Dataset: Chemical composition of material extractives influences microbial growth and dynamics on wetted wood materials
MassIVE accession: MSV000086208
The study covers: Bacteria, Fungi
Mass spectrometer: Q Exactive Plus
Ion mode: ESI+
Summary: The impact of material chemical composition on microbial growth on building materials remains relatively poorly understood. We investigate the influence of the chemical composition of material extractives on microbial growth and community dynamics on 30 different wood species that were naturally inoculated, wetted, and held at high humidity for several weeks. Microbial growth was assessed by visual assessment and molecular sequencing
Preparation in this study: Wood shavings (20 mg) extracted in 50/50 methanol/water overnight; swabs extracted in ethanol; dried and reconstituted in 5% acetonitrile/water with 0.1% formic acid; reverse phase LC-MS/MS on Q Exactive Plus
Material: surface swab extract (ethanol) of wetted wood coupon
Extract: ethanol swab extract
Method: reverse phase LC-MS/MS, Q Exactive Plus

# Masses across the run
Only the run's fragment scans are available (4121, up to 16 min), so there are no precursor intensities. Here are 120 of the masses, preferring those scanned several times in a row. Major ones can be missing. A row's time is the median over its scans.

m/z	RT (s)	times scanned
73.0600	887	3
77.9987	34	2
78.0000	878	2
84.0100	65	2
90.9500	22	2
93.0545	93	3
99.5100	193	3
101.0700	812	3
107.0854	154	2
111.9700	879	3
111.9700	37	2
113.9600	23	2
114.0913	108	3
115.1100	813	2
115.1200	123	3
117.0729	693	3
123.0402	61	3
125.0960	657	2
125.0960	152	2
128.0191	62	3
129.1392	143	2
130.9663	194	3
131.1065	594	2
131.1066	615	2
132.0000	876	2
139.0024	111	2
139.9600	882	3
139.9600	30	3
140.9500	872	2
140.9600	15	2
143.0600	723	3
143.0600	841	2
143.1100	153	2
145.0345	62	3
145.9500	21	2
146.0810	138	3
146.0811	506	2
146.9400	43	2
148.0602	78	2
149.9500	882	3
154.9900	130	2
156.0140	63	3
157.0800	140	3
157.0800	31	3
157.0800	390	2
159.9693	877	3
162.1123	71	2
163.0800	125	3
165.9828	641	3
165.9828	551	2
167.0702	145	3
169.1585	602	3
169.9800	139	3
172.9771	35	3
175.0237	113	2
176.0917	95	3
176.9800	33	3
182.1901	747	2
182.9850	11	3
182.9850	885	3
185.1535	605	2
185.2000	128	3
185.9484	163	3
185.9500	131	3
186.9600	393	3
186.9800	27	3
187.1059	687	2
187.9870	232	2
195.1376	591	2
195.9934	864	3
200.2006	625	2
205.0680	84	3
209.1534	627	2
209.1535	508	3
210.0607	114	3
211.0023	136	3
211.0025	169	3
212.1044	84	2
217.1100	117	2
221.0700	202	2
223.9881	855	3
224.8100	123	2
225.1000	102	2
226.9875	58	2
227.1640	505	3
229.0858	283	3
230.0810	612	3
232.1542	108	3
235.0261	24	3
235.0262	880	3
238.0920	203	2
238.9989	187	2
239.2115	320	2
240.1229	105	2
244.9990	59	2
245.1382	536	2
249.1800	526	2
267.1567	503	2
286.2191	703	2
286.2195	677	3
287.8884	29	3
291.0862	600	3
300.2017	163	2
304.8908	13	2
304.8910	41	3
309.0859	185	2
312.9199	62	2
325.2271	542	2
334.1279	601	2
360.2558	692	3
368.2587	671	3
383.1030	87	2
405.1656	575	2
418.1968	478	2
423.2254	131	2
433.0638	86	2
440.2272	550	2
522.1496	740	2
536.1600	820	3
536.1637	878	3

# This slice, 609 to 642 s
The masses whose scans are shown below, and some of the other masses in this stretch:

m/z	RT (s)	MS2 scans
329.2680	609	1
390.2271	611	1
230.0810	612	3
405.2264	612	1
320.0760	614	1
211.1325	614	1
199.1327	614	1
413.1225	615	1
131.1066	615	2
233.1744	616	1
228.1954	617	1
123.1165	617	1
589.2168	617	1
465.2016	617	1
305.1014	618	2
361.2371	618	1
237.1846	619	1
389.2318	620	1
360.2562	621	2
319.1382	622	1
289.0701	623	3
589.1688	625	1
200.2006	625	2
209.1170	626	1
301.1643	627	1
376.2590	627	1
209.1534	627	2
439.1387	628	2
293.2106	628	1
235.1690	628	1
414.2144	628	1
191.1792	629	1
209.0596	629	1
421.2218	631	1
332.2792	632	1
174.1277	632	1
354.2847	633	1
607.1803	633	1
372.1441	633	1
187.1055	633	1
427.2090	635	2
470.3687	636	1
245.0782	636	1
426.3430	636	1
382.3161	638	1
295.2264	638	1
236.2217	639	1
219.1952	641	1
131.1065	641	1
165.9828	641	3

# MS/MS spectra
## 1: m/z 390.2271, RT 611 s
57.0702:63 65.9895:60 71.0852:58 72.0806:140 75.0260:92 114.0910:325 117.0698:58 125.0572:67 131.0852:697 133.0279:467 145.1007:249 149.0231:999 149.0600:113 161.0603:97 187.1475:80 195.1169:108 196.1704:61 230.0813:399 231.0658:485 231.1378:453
Ion formula C22H32NO5+; adduct and structure open. (p = 0.99).
Peaks:
  m/z 231.1378 C15H19O2+ (C7H13NO3 lost)
  m/z 231.0658 C13H11O4+ (C9H21NO lost)
  m/z 230.0813 C13H12NO3+ (C9H20O2 lost)
  m/z 196.1704 C12H22NO+ (C10H10O4 lost)
  m/z 195.1169 C15H15+ (C7H17NO5 lost)
  m/z 187.1475 C14H19+
  m/z 161.0603 C10H9O2+
  m/z 149.0600 C9H9O2+
  m/z 149.0231 C8H5O3+
  m/z 145.1007 C11H13+
  m/z 133.0279 C8H5O2+
  m/z 131.0852 C10H11+
  m/z 117.0698 C9H9+
  m/z 114.0910 C6H12NO+
  m/z 72.0806 C4H10N+
  m/z 71.0852 C5H11+
  m/z 57.0702 C4H9+

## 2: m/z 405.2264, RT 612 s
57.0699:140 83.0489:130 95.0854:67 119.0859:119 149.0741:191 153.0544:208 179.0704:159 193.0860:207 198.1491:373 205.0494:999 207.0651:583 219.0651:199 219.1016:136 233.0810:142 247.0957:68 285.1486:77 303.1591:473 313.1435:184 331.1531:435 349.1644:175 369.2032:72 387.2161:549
C23H33O6+; most likely C23H32O6 as [M+H]+. No structure assigned. (p = 0.96).
Peaks:
  m/z 387.2161 C23H31O5+ (H2O lost)
  m/z 369.2032 C23H29O4+ (2 H2O lost)
  m/z 349.1644 C19H25O6+ (C4H8 lost)
  m/z 331.1531 C19H23O5+ (C4H10O lost)
  m/z 303.1591 C18H23O4+ (C5H10O2 lost)
  m/z 285.1486 C18H21O3+ (C5H12O3 lost)
  m/z 247.0957 C14H15O4+ (C9H18O2 lost)
  m/z 233.0810 C13H13O4+ (C10H20O2 lost)
  m/z 219.1016 C13H15O3+ (C10H18O3 lost)
  m/z 219.0651 C12H11O4+ (C11H22O2 lost)
  m/z 207.0651 C11H11O4+ (C12H22O2 lost)
  m/z 205.0494 C11H9O4+
  m/z 193.0860 C11H13O3+
  m/z 179.0704 C10H11O3+
  m/z 153.0544 C8H9O3+
  m/z 119.0859 C9H11+
  m/z 95.0854 C7H11+
  m/z 83.0489 C5H7O+
  m/z 57.0699 C4H9+

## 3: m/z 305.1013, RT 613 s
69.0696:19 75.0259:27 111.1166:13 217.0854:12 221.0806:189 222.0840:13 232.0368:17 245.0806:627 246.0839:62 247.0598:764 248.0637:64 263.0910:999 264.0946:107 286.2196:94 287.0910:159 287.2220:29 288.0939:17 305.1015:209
Tentatively COc1cc(OC)c2c(O)c3c(cc2c1)OC(C)(O)CC3=O (C16H16O6, [M+H]+). (p = 0.53).
Peaks:
  m/z 305.1015 C16H17O6+ (precursor)
  m/z 287.0910 C16H15O5+ (H2O lost)
  m/z 263.0910 C14H15O5+ (C2H2O lost)
  m/z 247.0598 C13H11O5+ (C3H6O lost)
  m/z 245.0806 C14H13O4+ (C2H4O2 lost)
  m/z 221.0806 C12H13O4+ (C4H4O2 lost)
Structure candidates for C16H16O6 [M+H]+, most likely first:
  53% COc1cc(OC)c2c(O)c3c(cc2c1)OC(C)(O)CC3=O
  47% none of these

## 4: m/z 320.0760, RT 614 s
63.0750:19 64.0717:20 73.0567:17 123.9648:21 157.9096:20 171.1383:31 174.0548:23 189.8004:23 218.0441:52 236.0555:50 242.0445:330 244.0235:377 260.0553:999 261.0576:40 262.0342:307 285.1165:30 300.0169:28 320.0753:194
C15H14NO7+; most likely C15H13NO7 as [M+H]+. No structure assigned. (p = 0.71).
Peaks:
  m/z 320.0753 C15H14NO7+ (precursor)
  m/z 262.0342 C12H8NO6+ (C3H6O lost)
  m/z 260.0553 C13H10NO5+ (C2H4O2 lost)
  m/z 242.0445 C13H8NO4+ (C2H6O3 lost)
  m/z 236.0555 C11H10NO5+ (C4H4O2 lost)
  m/z 218.0441 C11H8NO4+ (C4H6O3 lost)

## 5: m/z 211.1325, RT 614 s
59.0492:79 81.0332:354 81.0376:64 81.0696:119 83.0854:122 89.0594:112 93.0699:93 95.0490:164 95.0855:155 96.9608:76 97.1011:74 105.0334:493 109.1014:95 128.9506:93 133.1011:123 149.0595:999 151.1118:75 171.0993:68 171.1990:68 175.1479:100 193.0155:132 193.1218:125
C12H19O3+; most likely C12H18O3 as [M+H]+. No structure assigned. (p = 0.99).
Peaks:
  m/z 193.1218 C12H17O2+ (H2O lost)
  m/z 151.1118 C10H15O+ (C2H4O2 lost)
  m/z 149.0595 C9H9O2+
  m/z 133.1011 C10H13+ (C2H6O3 lost)
  m/z 109.1014 C8H13+ (C4H6O3 lost)
  m/z 105.0334 C7H5O+
  m/z 97.1011 C7H13+ (C5H6O3 lost)
  m/z 95.0855 C7H11+ (C5H8O3 lost)
  m/z 95.0490 C6H7O+ (C6H12O2 lost)
  m/z 93.0699 C7H9+ (C5H10O3 lost)
  m/z 83.0854 C6H11+ (C6H8O3 lost)
  m/z 81.0696 C6H9+ (C6H10O3 lost)
  m/z 81.0332 C5H5O+ (C7H14O2 lost)
  m/z 59.0492 C3H7O+ (C9H12O2 lost)

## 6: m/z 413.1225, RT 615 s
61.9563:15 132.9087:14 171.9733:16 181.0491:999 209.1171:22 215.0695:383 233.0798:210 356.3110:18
C22H21O8+; most likely C22H20O8 as [M+H]+. No structure assigned. (p = 0.99).
Peaks:
  m/z 233.0798 C13H13O4+ (C9H8O4 lost)
  m/z 215.0695 C13H11O3+ (C9H10O5 lost)
  m/z 181.0491 C9H9O4+

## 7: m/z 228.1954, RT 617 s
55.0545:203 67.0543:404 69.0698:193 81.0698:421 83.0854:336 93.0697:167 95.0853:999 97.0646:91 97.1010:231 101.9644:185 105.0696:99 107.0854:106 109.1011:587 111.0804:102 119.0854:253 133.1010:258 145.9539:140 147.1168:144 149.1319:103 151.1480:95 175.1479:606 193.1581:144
Ion formula C13H26NO2+; adduct and structure open. (p = 1.00). Class: Fatty Acyls.
Peaks:
  m/z 193.1581 C13H21O+ (H2O + NH3 lost)
  m/z 175.1479 C13H19+ (2 H2O + NH3 lost)
  m/z 151.1480 C11H19+ (C2H7NO2 lost)
  m/z 149.1319 C11H17+
  m/z 147.1168 C11H15+
  m/z 133.1010 C10H13+
  m/z 119.0854 C9H11+
  m/z 111.0804 C7H11O+ (C6H15NO lost)
  m/z 109.1011 C8H13+ (C5H13NO2 lost)
  m/z 107.0854 C8H11+
  m/z 105.0696 C8H9+
  m/z 97.1010 C7H13+ (C6H13NO2 lost)
  m/z 97.0646 C6H9O+ (C7H17NO lost)
  m/z 95.0853 C7H11+ (C6H15NO2 lost)
  m/z 93.0697 C7H9+
  m/z 83.0854 C6H11+ (C7H15NO2 lost)
  m/z 81.0698 C6H9+ (C7H17NO2 lost)
  m/z 69.0698 C5H9+ (C8H17NO2 lost)
  m/z 67.0543 C5H7+ (C8H19NO2 lost)
  m/z 55.0545 C4H7+ (C9H19NO2 lost)

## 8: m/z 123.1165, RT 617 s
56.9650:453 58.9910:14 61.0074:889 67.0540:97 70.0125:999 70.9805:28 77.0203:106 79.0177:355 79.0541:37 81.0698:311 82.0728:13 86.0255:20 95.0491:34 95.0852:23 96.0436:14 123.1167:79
Tentative composition C9H15+. Possibly formed in the source. Some main peaks are unassigned, so the spectrum may be mixed.

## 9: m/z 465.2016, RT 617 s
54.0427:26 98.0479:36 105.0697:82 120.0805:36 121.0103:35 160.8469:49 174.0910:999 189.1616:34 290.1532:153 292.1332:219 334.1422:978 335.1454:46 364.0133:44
Tentative composition C26H29N2O6+. (p = 0.58).
Peaks:
  m/z 334.1422 C21H20NO3+ (C5H9NO3 lost)
  m/z 292.1332 C19H18NO2+ (C7H11NO4 lost)
  m/z 290.1532 C20H20NO+ (C6H9NO5 lost)
  m/z 174.0910 C11H12NO+
  m/z 105.0697 C8H9+

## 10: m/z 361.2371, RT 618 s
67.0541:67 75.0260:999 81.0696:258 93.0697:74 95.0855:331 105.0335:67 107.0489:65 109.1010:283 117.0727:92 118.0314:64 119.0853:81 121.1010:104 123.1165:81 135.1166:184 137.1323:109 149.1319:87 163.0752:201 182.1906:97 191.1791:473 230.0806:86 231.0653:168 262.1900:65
Tentative composition C20H34NaO4+. This ion alone may not settle the call. (p = 0.68).
Peaks:
  m/z 191.1791 C14H23+ (C6H11NaO4 lost)
  m/z 163.0752 C10H11O2+
  m/z 149.1319 C11H17+
  m/z 137.1323 C10H17+
  m/z 135.1166 C10H15+
  m/z 123.1165 C9H15+
  m/z 121.1010 C9H13+
  m/z 119.0853 C9H11+
  m/z 109.1010 C8H13+
  m/z 107.0489 C7H7O+
  m/z 105.0335 C7H5O+
  m/z 95.0855 C7H11+
  m/z 93.0697 C7H9+
  m/z 81.0696 C6H9+
  m/z 67.0541 C5H7+

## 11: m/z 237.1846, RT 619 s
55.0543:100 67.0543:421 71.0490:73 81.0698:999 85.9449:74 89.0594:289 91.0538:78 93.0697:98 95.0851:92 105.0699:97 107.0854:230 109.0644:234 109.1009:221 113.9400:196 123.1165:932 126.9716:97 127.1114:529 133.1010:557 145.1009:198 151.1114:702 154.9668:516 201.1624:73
C15H25O2+; most likely C15H24O2 as [M+H]+. No structure assigned. (p = 0.92).
Peaks:
  m/z 201.1624 C15H21+ (2 H2O lost)
  m/z 151.1114 C10H15O+ (C5H10O lost)
  m/z 133.1010 C10H13+ (C5H12O2 lost)
  m/z 127.1114 C8H15O+ (C7H10O lost)
  m/z 123.1165 C9H15+ (C6H10O2 lost)
  m/z 109.1009 C8H13+ (C7H12O2 lost)
  m/z 109.0644 C7H9O+ (C8H16O lost)
  m/z 107.0854 C8H11+ (C7H14O2 lost)
  m/z 105.0699 C8H9+ (C7H16O2 lost)
  m/z 95.0851 C7H11+ (C8H14O2 lost)
  m/z 93.0697 C7H9+ (C8H16O2 lost)
  m/z 91.0538 C7H7+ (C8H18O2 lost)
  m/z 81.0698 C6H9+ (C9H16O2 lost)
  m/z 71.0490 C4H7O+ (C11H18O lost)
  m/z 67.0543 C5H7+ (C10H18O2 lost)
  m/z 55.0543 C4H7+ (C11H18O2 lost)

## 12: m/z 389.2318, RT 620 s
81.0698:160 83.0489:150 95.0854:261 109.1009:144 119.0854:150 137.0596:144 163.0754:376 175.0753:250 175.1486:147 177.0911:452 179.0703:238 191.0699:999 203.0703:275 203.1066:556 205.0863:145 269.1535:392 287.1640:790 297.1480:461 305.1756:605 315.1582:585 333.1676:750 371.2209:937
C23H33O5+; most likely C23H32O5 as [M+H]+. No structure assigned. (p = 0.80).
Peaks:
  m/z 371.2209 C23H31O4+ (H2O lost)
  m/z 333.1676 C19H25O5+ (C4H8 lost)
  m/z 315.1582 C19H23O4+ (C4H10O lost)
  m/z 305.1756 C18H25O4+ (C5H8O lost)
  m/z 287.1640 C18H23O3+ (C5H10O2 lost)
  m/z 269.1535 C18H21O2+ (C5H12O3 lost)
  m/z 205.0863 C12H13O3+ (C11H20O2 lost)
  m/z 203.1066 C13H15O2+ (C10H18O3 lost)
  m/z 203.0703 C12H11O3+ (C11H22O2 lost)
  m/z 191.0699 C11H11O3+ (C12H22O2 lost)
  m/z 179.0703 C10H11O3+
  m/z 177.0911 C11H13O2+
  m/z 175.1486 C13H19+
  m/z 175.0753 C11H11O2+
  m/z 163.0754 C10H11O2+
  m/z 137.0596 C8H9O2+
  m/z 119.0854 C9H11+
  m/z 109.1009 C8H13+
  m/z 95.0854 C7H11+
  m/z 83.0489 C5H7O+
  m/z 81.0698 C6H9+

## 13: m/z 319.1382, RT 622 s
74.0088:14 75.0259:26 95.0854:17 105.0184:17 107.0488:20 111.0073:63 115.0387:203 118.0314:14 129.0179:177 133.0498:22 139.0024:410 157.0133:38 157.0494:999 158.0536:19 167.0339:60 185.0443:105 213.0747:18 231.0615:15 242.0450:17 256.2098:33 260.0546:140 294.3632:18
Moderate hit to Acetyltriethyl citrate, O=C(CC(CC(=O)OCC)(OC(C)=O)C(=O)OCC)OCC; C14H22O8 as [M+H]+. The formula is firmer than the structure. Class: Organic acids and derivatives > Carboxylic acids and derivatives.
Peaks:
  m/z 213.0747 C10H13O5+ (C4H10O3 lost)
  m/z 185.0443 C8H9O5+ (C6H14O3 lost)
  m/z 167.0339 C8H7O4+
  m/z 157.0494 C7H9O4+ (C7H14O4 lost)
  m/z 157.0133 C6H5O5+ (C8H18O3 lost)
  m/z 129.0179 C5H5O4+ (C9H18O4 lost)
  m/z 115.0387 C5H7O3+

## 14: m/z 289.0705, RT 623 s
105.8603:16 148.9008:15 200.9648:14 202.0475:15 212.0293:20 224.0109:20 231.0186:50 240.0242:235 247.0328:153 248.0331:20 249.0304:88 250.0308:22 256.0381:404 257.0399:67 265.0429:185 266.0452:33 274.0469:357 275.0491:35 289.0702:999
C15H13O6+; most likely C15H12O6 as [M+H]+. No structure assigned.

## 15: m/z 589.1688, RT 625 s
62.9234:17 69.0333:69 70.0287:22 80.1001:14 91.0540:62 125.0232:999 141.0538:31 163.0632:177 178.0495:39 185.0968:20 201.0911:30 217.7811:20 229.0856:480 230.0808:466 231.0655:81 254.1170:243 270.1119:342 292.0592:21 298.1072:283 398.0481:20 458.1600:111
C32H29O11+; most likely C32H28O11 as [M+H]+. No structure assigned. A better scan would help confirm this. (p = 0.72).
Peaks:
  m/z 231.0655 C13H11O4+
  m/z 229.0856 C14H13O3+
  m/z 125.0232 C6H5O3+
  m/z 91.0540 C7H7+
  m/z 69.0333 C4H5O+
Structure candidates for C32H28O11 [M+H]+, most likely first:
  6% Aurasperone E, COc1cc(OC)c2c(O)c3c(=O)cc(C)oc3c(-c3c(OC)cc4cc5c(c(O)c4c3OC)C(=O)CC(C)(O)O5)c2c1
  3% Rubasperone F, COc1cc(OC)c2c(O)c3c(=O)cc(C)oc3c(-c3c(OC)cc(OC)c4c(O)c5c(cc34)OC(C)(O)CC5=O)c2c1
  3% 2-hydroxydihydronigerone, COc1cc(OC)c2c(O)c3c(c(-c4c5cc(OC)cc(OC)c5c(O)c5c(=O)cc(C)oc45)c2c1)OC(C)(O)CC3=O
  88% none of these

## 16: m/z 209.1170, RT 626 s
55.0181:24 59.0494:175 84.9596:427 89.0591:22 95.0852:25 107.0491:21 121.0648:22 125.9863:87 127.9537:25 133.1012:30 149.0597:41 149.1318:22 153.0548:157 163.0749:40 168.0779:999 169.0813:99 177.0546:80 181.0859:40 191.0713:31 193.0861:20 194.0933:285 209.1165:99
C12H17O3+; most likely C12H16O3 as [M+H]+. No structure assigned. (p = 0.98). Class: Phenol ethers.
Peaks:
  m/z 209.1165 C12H17O3+ (precursor)
  m/z 163.0749 C10H11O2+ (C2H6O lost)
  m/z 153.0548 C8H9O3+ (C4H8 lost)
  m/z 149.0597 C9H9O2+ (C3H8O lost)
  m/z 59.0494 C3H7O+ (C9H10O2 lost)
Structure candidates for C12H16O3 [M+H]+, most likely first:
  50% Elemicin, C=CCc1cc(OC)c(OC)c(OC)c1
  22% gamma-Asarone, C=CCc1cc(OC)c(OC)cc1OC
  28% none of these

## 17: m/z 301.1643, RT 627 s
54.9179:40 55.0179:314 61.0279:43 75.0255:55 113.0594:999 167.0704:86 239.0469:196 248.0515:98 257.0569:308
Tentative composition C15H25O6+. (p = 0.68).
Peaks:
  m/z 167.0704 C9H11O3+ (C6H14O3 lost)
  m/z 113.0594 C6H9O2+ (C9H16O4 lost)
  m/z 61.0279 C2H5O2+
  m/z 55.0179 C3H3O+
Structure candidates for C15H24O6 [M+H]+, most likely first:
  33% 2-[2-(2-prop-2-enoyloxypropoxy)propoxy]propyl prop-2-enoate, C=CC(=O)OCC(C)OCC(C)OCC(C)OC(=O)C=C
  14% C=CC(=O)OCC(C)OCC(C)OC(C)COC(=O)C=C
  9% C=CC(=O)OC(C)COCC(C)OCC(C)OC(=O)C=C
  3% 3-[3-(3-prop-2-enoyloxypropoxy)propoxy]propyl prop-2-enoate, C=CC(=O)OCCCOCCCOCCCOC(=O)C=C
  41% none of these

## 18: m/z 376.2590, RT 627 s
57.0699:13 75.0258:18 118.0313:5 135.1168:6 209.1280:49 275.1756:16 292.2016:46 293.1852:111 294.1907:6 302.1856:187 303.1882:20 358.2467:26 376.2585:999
[M+H]+ of C21H33N3O3, probably CC(C)(C)C(=O)Nc1cc(NC(=O)C(C)(C)C)cc(NC(=O)C(C)(C)C)c1. (p = 0.76). Class: Benzene and substituted derivatives.
Peaks:
  m/z 376.2585 C21H34N3O3+ (precursor)
  m/z 358.2467 C21H32N3O2+ (H2O lost)
  m/z 302.1856 C17H24N3O2+ (C4H10O lost)
  m/z 293.1852 C16H25N2O3+ (C5H9N lost)
  m/z 292.2016 C16H26N3O2+ (piece *Nc1cc(NC(=O)C(C)(C)C)cc(NC(=O)C(C)(C)C)c1)
  m/z 275.1756 C16H23N2O2+ (piece *c1cc(NC(=O)C(C)(C)C)cc(NC(=O)C(C)(C)C)c1)
  m/z 209.1280 C11H17N2O2+ (C10H17NO lost)
  m/z 57.0699 C4H9+ (piece *C(C)(C)C)
Structure candidates for C21H33N3O3 [M+H]+, most likely first:
  76% CC(C)(C)C(=O)Nc1cc(NC(=O)C(C)(C)C)cc(NC(=O)C(C)(C)C)c1
  24% none of these

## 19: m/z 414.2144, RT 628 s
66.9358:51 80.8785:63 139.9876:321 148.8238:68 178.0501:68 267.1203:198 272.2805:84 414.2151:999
Appears at about the same time as scan 18, and together they fit one molecule, C21H33N3O3, as [M+H]+ there and [M+K]+ here. Tentatively CC(C)(C)C(=O)Nc1cc(NC(=O)C(C)(C)C)cc(NC(=O)C(C)(C)C)c1 (C21H33N3O3, [M+K]+). This ion alone may not settle the call. (p = 0.69).
Peaks:
  m/z 414.2151 C21H33KN3O3+ (precursor)
  m/z 178.0501 C9H8NO3+

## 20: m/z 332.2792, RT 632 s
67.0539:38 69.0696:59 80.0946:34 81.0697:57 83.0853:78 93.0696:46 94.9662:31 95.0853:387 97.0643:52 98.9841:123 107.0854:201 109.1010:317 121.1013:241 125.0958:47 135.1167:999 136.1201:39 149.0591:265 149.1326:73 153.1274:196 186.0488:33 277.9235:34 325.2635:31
C18H38NO4+; most likely C18H34O4 as [M+NH4]+. No structure assigned. (p = 0.86).
Peaks:
  m/z 153.1274 C10H17O+
  m/z 149.1326 C11H17+
  m/z 135.1167 C10H15+
  m/z 125.0958 C8H13O+
  m/z 121.1013 C9H13+
  m/z 109.1010 C8H13+
  m/z 107.0854 C8H11+
  m/z 97.0643 C6H9O+
  m/z 95.0853 C7H11+
  m/z 93.0696 C7H9+
  m/z 83.0853 C6H11+
  m/z 81.0697 C6H9+
  m/z 69.0696 C5H9+

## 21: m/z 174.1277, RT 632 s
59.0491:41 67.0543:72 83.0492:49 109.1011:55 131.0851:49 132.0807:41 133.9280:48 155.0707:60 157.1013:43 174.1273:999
C12H16N+; most likely C12H15N as [M+H]+. No structure assigned. (p = 0.91).
Peaks:
  m/z 174.1273 C12H16N+ (precursor)
  m/z 157.1013 C12H13+ (NH3 lost)
  m/z 132.0807 C9H10N+ (C3H6 lost)
  m/z 131.0851 C10H11+ (C2H5N lost)
  m/z 109.1011 C8H13+ (C4H3N lost)
  m/z 67.0543 C5H7+ (C7H9N lost)
Structure candidates for C12H15N [M+H]+, most likely first:
  35% Bicifadine, Cc1ccc(C23CNCC2C3)cc1
  7% MPTP, CN1CC=C(c2ccccc2)CC1
  58% none of these

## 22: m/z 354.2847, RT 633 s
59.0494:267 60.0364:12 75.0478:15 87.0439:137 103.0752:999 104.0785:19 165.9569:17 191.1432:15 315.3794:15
C17H40NO6+; most likely C17H36O6 as [M+NH4]+. No structure assigned. A better scan would help confirm this. (p = 0.88).
Peaks:
  m/z 103.0752 C5H11O2+
  m/z 87.0439 C4H7O2+
  m/z 59.0494 C3H7O+
Structure candidates for C17H36O6 [M+NH4]+, most likely first:
  38% CCCCOCCOCCOCOCCOCCOCCCC
  62% none of these

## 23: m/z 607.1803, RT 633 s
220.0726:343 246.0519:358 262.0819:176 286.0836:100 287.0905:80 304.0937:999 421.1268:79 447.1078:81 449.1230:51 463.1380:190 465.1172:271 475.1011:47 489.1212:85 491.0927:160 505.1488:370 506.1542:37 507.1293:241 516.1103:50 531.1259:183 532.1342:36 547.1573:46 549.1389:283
Ion formula C32H31O12+; adduct and structure open. (p = 0.98). Class: Naphthopyrans.
Peaks:
  m/z 549.1389 C29H25O11+ (C3H6O lost)
  m/z 547.1573 C30H27O10+ (C2H4O2 lost)
  m/z 531.1259 C29H23O10+ (C3H8O2 lost)
  m/z 507.1293 C27H23O10+ (C5H8O2 lost)
  m/z 505.1488 C28H25O9+ (C4H6O3 lost)
  m/z 491.0927 C26H19O10+ (C6H12O2 lost)
  m/z 489.1212 C27H21O9+ (C5H10O3 lost)
  m/z 475.1011 C26H19O9+ (C6H12O3 lost)
  m/z 465.1172 C25H21O9+ (C7H10O3 lost)
  m/z 463.1380 C26H23O8+ (C6H8O4 lost)
  m/z 449.1230 C25H21O8+ (C7H10O4 lost)
  m/z 447.1078 C25H19O8+ (C7H12O4 lost)
  m/z 421.1268 C24H21O7+ (C8H10O5 lost)
  m/z 287.0905 C16H15O5+

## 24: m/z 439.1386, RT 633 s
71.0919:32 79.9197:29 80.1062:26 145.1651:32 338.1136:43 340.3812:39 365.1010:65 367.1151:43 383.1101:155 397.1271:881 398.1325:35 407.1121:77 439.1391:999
C24H23O8+; most likely C24H22O8 as [M+H]+. No structure assigned. (p = 0.98). Class: Coumarins and derivatives.
Peaks:
  m/z 439.1391 C24H23O8+ (precursor)
  m/z 407.1121 C23H19O7+ (CH4O lost)
  m/z 397.1271 C22H21O7+ (C2H2O lost)
  m/z 383.1101 C21H19O7+ (C3H4O lost)
  m/z 367.1151 C21H19O6+ (C3H4O2 lost)
  m/z 365.1010 C21H17O6+ (C3H6O2 lost)

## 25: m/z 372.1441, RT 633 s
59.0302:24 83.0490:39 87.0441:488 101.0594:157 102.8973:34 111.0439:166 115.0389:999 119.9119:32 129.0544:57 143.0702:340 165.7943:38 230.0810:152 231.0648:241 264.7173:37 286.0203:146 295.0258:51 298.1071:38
Tentative composition C20H22NO6+. (p = 0.65).
Peaks:
  m/z 231.0648 C13H11O4+ (C7H11NO2 lost)
  m/z 230.0810 C13H12NO3+ (C7H10O3 lost)
  m/z 143.0702 C7H11O3+
  m/z 129.0544 C6H9O3+
  m/z 115.0389 C5H7O3+
  m/z 111.0439 C6H7O2+
  m/z 101.0594 C5H9O2+
  m/z 87.0441 C4H7O2+

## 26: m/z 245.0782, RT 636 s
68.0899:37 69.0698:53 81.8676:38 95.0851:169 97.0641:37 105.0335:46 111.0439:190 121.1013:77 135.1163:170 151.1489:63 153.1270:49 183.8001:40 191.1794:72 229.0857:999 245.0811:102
Tentative composition C14H13O4+. A better scan would help confirm this.

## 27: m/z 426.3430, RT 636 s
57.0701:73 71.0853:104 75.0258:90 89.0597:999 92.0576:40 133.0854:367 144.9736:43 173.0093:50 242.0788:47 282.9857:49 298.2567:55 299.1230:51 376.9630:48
Tentatively CCCCCCCCCOCCOCCOCCOCCOCCOCCO or a related isomer (C21H44O7, [M+NH4]+). (p = 0.51). Class: Organooxygen compounds.
Peaks:
  m/z 133.0854 C6H13O3+
  m/z 89.0597 C4H9O2+
  m/z 71.0853 C5H11+
  m/z 57.0701 C4H9+
Structure candidates for C21H44O7 [M+NH4]+, most likely first:
  37% CCCCCCCCCOCCOCCOCCOCCOCCOCCO
  4% CC(C)CCCCCCOCCOCCOCCOCCOCCOCCO (in silico)
  59% none of these

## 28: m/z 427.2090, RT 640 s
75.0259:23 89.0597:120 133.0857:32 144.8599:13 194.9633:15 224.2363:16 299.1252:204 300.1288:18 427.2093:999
Tentative composition C20H36KO7+.
Peaks:
  m/z 427.2093 C20H36KO7+ (precursor)
  m/z 299.1252 C13H24KO5+ (C7H12O2 lost)
  m/z 133.0857 C6H13O3+
  m/z 89.0597 C4H9O2+

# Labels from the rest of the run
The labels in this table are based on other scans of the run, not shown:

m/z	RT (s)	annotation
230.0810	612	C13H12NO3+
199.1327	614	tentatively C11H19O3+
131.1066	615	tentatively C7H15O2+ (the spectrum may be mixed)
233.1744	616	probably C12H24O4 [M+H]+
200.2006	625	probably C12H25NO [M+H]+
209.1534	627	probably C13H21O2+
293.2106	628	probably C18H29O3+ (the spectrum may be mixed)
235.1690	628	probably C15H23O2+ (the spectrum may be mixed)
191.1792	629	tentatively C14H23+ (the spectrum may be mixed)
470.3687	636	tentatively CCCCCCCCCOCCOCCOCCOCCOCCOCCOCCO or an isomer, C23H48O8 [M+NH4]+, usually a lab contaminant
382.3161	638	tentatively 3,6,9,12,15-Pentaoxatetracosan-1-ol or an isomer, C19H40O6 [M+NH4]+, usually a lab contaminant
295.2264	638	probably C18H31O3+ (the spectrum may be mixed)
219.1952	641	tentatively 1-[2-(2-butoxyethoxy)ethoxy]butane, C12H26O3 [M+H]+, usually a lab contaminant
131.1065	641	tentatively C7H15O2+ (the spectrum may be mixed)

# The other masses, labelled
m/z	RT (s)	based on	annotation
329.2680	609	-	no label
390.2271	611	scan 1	C22H32NO5+
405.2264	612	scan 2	probably C23H32O6 [M+H]+
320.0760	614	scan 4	probably C15H13NO7 [M+H]+
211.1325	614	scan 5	probably C12H18O3 [M+H]+
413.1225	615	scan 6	probably C22H20O8 [M+H]+
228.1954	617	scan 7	C13H26NO2+
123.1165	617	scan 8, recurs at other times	tentatively C9H15+ (the spectrum may be mixed) (perhaps background, or a peak's tail)
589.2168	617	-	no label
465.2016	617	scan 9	tentatively C26H29N2O6+
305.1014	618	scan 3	tentatively COc1cc(OC)c2c(O)c3c(cc2c1)OC(C)(O)CC3=O, C16H16O6 [M+H]+
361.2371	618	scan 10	tentatively C20H34NaO4+
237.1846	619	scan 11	probably C15H24O2 [M+H]+
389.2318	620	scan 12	probably C23H32O5 [M+H]+
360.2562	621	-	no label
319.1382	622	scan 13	tentatively Acetyltriethyl citrate or an isomer, C14H22O8 [M+H]+, usually a lab contaminant
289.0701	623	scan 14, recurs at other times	probably C15H12O6 [M+H]+ (perhaps background, or a peak's tail)
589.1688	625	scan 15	probably C32H28O11 [M+H]+
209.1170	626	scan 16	probably C12H16O3 [M+H]+
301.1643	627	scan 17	tentatively C15H25O6+
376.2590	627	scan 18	likely CC(C)(C)C(=O)Nc1cc(NC(=O)C(C)(C)C)cc(NC(=O)C(C)(C)C)c1, C21H33N3O3 [M+H]+, usually a lab contaminant
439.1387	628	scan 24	probably C24H22O8 [M+H]+
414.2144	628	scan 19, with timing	probably [M+K]+ of the molecule that gives 376.2590 (C21H33N3O3), usually a lab contaminant
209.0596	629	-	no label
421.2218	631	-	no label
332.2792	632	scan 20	probably C18H34O4 [M+NH4]+
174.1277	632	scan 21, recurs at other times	probably C12H15N [M+H]+ (perhaps background, or a peak's tail)
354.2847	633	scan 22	probably C17H36O6 [M+NH4]+
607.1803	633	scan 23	C32H31O12+
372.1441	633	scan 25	tentatively C20H22NO6+
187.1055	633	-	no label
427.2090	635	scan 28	tentatively C20H36KO7+
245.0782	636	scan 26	tentatively C14H13O4+
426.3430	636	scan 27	tentatively CCCCCCCCCOCCOCCOCCOCCOCCOCCO or an isomer, C21H44O7 [M+NH4]+, usually a lab contaminant
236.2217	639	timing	probably [M+NH4]+ of the molecule that gives 219.1952 (tentatively 1-[2-(2-butoxyethoxy)ethoxy]butane), usually a lab contaminant
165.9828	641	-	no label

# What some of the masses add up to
- At 627 s, 2 masses probably come from one molecule, likely CC(C)(C)C(=O)Nc1cc(NC(=O)C(C)(C)C)cc(NC(=O)C(C)(C)C)c1 (C21H33N3O3), usually a lab contaminant: 376.2590 [M+H]+ and 414.2144 [M+K]+.
- At 641 s, 2 masses probably come from one molecule, tentatively 1-[2-(2-butoxyethoxy)ethoxy]butane (C12H26O3), usually a lab contaminant: 219.1952 [M+H]+ and 236.2217 [M+NH4]+.